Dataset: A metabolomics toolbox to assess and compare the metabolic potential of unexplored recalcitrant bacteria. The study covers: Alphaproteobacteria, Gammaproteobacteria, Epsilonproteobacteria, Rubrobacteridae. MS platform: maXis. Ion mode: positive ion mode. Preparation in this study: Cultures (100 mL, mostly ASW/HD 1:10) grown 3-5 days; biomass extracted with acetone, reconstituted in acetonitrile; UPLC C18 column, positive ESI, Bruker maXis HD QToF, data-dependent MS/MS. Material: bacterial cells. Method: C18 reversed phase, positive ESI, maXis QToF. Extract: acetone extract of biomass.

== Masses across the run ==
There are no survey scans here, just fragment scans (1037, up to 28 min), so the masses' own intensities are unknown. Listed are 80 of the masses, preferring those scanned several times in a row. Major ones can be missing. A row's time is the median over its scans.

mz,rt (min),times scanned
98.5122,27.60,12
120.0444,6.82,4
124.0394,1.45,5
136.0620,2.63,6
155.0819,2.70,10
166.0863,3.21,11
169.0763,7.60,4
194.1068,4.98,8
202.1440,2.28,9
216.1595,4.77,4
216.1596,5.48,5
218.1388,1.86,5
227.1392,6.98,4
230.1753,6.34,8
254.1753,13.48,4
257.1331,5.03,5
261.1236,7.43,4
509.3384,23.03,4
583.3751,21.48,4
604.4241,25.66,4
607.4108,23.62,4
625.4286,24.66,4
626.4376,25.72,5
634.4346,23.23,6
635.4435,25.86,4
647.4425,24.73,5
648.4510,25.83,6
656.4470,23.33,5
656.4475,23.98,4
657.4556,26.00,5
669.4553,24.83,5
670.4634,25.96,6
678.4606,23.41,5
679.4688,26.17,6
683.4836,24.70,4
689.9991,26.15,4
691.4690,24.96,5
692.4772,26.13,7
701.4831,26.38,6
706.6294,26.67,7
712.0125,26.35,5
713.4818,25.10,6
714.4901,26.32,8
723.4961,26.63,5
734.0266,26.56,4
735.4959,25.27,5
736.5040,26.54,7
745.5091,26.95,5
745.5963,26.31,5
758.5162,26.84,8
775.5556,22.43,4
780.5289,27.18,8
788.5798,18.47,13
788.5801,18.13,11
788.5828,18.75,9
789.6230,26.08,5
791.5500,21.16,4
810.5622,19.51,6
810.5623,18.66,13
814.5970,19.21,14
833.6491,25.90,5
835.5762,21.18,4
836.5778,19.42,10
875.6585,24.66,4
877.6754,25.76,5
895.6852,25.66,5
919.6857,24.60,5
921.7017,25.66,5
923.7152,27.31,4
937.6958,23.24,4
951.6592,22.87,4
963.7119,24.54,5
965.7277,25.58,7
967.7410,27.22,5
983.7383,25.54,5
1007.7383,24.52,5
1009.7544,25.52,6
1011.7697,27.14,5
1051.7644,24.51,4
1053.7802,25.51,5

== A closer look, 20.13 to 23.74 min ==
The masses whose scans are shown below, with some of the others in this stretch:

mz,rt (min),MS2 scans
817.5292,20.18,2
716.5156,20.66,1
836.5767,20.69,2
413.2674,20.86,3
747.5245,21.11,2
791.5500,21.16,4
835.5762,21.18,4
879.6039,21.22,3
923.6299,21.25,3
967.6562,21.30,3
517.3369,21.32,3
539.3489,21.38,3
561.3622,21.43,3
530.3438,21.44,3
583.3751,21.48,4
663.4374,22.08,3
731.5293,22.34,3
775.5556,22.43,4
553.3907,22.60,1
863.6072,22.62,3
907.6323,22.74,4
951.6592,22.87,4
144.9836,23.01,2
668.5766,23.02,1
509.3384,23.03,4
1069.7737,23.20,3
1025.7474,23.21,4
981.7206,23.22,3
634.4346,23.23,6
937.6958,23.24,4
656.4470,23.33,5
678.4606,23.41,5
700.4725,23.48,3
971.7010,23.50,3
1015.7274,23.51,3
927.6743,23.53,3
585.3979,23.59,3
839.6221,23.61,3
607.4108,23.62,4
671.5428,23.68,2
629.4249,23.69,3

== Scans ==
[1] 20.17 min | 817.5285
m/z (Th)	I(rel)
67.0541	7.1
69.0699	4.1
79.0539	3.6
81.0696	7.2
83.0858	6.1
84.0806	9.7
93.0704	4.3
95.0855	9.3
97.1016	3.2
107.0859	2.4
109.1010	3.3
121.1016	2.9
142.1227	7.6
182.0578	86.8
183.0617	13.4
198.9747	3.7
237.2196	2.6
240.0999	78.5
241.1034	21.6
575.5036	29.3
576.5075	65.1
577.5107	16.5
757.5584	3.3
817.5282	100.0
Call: Low-mass fragments fit 95.0855 C7H11+, 84.0806 C5H10N+, 83.0858 C6H11+, 81.0696 C6H9+, 67.0541 C5H7+. No formula scored well. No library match.

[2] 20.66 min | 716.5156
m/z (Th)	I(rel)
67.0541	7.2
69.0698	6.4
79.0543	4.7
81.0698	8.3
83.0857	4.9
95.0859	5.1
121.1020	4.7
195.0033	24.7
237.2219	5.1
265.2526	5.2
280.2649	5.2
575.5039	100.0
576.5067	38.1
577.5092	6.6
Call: Low-mass fragments fit 95.0859 C7H11+, 81.0698 C6H9+, 69.0698 C5H9+, 67.0541 C5H7+. No formula scored well. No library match.

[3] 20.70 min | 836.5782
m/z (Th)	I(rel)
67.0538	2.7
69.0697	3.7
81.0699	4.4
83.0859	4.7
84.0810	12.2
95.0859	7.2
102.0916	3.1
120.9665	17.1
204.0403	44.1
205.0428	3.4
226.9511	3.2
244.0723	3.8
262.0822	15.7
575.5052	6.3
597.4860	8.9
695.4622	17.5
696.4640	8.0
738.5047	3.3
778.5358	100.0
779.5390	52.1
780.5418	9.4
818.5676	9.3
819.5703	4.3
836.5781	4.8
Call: Ion formula probably C45H84NNaO9P+. Confidence 0.54.
Peak formulas, by exact mass:
- m/z 81.0699 C6H9+
- m/z 83.0859 C6H11+
- m/z 84.0810 C5H10N+
- m/z 95.0859 C7H11+
- m/z 204.0403 C5H12NNaO4P+
- m/z 262.0822 C8H18NNaO5P+
- m/z 575.5052 C37H67O4+
- m/z 818.5676 C45H82NNaO8P+ (loss of H2O)
- m/z 836.5781 C45H84NNaO9P+ (precursor)

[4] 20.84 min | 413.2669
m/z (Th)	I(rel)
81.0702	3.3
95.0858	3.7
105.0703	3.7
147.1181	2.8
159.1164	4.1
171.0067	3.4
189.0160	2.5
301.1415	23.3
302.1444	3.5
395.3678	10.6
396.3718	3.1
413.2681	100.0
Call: [M+Na]+ of C24H38O4; a weak lead is Dioctyl Phthalate, CCCCCCCCOC(=O)c1ccccc1C(=O)OCCCCCCCC or something close to it. Confidence 0.66. Class: Benzene and substituted derivatives.
Possible structures for C24H38O4 [M+Na]+ (probability):
- Dioctyl Phthalate, CCCCCCCCOC(=O)c1ccccc1C(=O)OCCCCCCCC: 0.48
- Diisooctyl phthalate, CC(C)CCCCCOC(=O)c1ccccc1C(=O)OCCCCCC(C)C: 0.13
- CCCCCCC(C)OC(=O)c1ccccc1C(=O)OC(C)CCCCCC: 0.05
- 2-O-(2-ethylhexyl) 1-O-octyl benzene-1,2-dicarboxylate, CCCCCCCCOC(=O)c1ccccc1C(=O)OCC(CC)CCCC: 0.04
- none of these: 0.30
Peak formulas, by exact mass:
- m/z 81.0702 C6H9+
- m/z 95.0858 C7H11+
- m/z 105.0703 C8H9+
- m/z 159.1164 C12H15+
- m/z 189.0160 C8H6NaO4+
- m/z 301.1415 C16H22NaO4+ (loss of C8H16)
- m/z 413.2681 C24H38NaO4+ (precursor)

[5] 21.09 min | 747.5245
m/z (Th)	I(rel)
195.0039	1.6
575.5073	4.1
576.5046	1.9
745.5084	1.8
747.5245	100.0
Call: Ion formula probably C38H76NaO12+. Another ion of the same compound would help confirm this.

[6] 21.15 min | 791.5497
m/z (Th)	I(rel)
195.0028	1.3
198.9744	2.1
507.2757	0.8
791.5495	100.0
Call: Ion formula probably C40H80NaO13+. Another ion of the same compound would help confirm this.

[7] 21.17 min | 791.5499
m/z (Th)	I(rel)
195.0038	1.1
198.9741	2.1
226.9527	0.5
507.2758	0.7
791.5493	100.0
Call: Ion formula probably C40H80NaO13+. Another ion of the same compound would help confirm this.

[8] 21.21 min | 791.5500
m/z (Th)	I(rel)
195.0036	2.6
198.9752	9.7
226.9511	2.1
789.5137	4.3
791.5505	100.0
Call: Ion formula probably C40H80NaO13+. Another ion of the same compound would help confirm this.

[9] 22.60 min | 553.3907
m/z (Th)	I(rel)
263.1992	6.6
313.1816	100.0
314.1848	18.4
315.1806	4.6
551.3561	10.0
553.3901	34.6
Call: Ion C30H58NaO5S+, likely [M+Na]+ of C30H58O5S; structure open. Confidence 0.71.
Possible structures for C30H58O5S [M+Na]+ (probability):
- Didodecyl 3,3'-sulphinylbispropionate, CCCCCCCCCCCCOC(=O)CC[S+]([O-])CCC(=O)OCCCCCCCCCCCC: 0.37
- none of these: 0.63

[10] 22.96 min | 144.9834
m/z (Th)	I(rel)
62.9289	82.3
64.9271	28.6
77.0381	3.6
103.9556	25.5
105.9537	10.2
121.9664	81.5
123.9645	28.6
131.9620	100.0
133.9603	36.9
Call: Reads as inorganic or metal-containing ion. Confidence 0.80.

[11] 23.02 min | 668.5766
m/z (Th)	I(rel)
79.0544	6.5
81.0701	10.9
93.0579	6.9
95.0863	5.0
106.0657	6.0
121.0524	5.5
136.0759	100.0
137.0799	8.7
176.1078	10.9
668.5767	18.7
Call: Ion formula probably C47H74NO+. Confidence 0.56.
Peak formulas, by exact mass:
- m/z 79.0544 C6H7+
- m/z 81.0701 C6H9+
- m/z 95.0863 C7H11+
- m/z 106.0657 C7H8N+
- m/z 136.0759 C8H10NO+
- m/z 176.1078 C11H14NO+
- m/z 668.5767 C47H74NO+ (precursor)

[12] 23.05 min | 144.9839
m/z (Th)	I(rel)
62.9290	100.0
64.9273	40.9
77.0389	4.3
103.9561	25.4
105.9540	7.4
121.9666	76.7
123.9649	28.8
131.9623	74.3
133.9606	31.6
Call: Reads as inorganic or metal-containing ion. Confidence 0.80.

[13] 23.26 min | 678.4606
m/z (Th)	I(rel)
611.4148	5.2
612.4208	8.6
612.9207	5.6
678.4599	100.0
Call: Ion formula probably C39H60N5O5+. A better scan would help confirm this.

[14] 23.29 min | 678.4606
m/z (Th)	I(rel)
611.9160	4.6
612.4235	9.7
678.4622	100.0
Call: Ion formula probably C39H60N5O5+. A better scan would help confirm this. Confidence 0.69.
Peak formulas, by exact mass:
- m/z 612.4235 C35H56N4O5+•
- m/z 678.4622 C39H60N5O5+ (precursor)

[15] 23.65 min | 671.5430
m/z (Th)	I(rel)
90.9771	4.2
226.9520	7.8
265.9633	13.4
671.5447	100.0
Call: Reads as inorganic or metal-containing ion. Confidence 0.80.

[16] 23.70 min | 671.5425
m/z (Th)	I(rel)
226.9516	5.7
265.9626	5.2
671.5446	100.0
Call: Reads as inorganic or metal-containing ion. A better scan would help confirm this. Confidence 0.78.

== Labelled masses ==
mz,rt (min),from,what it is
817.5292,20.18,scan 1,unknown
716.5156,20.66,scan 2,unknown
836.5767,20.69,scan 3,tentatively C45H84NNaO9P+
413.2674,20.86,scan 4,"tentatively Dioctyl Phthalate or an isomer, C24H38O4 [M+Na]+, usually a lab contaminant"
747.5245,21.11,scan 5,tentatively C38H76NaO12+
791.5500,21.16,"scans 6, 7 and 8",tentatively C40H80NaO13+
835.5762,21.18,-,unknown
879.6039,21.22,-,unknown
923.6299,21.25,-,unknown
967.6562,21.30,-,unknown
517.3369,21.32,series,"probably a PEG-type polymer or detergent, one of a series 44.026 Da apart in neutral mass"
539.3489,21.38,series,"probably a PEG-type polymer or detergent, one of a series 44.026 Da apart in neutral mass"
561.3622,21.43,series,"probably a PEG-type polymer or detergent, one of a series 44.026 Da apart in neutral mass"
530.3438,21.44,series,"probably a PEG-type polymer or detergent, one of a series 44.026 Da apart in neutral mass"
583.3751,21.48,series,"probably a PEG-type polymer or detergent, one of a series 44.026 Da apart in neutral mass"
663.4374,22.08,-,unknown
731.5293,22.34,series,"probably a PEG-type polymer or detergent, one of a series 44.026 Da apart in neutral mass"
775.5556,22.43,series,"probably a PEG-type polymer or detergent, one of a series 44.026 Da apart in neutral mass"
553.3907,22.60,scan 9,probably C30H58O5S [M+Na]+
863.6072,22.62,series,"probably a PEG-type polymer or detergent, one of a series 44.026 Da apart in neutral mass"
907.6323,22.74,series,"probably a PEG-type polymer or detergent, one of a series 44.026 Da apart in neutral mass"
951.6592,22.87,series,"probably a PEG-type polymer or detergent, one of a series 44.026 Da apart in neutral mass"
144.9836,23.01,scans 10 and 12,probably an inorganic or metal-containing ion
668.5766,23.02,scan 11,tentatively C47H74NO+
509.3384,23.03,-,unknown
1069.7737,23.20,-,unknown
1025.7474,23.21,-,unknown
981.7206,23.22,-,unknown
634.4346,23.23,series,"probably a PEG-type polymer or detergent, one of a series 44.026 Da apart in neutral mass"
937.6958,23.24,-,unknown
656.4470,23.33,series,"probably a PEG-type polymer or detergent, one of a series 44.026 Da apart in neutral mass"
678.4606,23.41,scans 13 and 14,tentatively C39H60N5O5+
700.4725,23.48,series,"probably a PEG-type polymer or detergent, one of a series 44.026 Da apart in neutral mass"
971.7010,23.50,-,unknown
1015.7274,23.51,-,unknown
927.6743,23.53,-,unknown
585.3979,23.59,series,"probably a PEG-type polymer or detergent, one of a series 44.026 Da apart in neutral mass"
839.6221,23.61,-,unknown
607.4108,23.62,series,"probably a PEG-type polymer or detergent, one of a series 44.026 Da apart in neutral mass"
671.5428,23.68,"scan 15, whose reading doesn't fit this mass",unknown
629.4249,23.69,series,"probably a PEG-type polymer or detergent, one of a series 44.026 Da apart in neutral mass"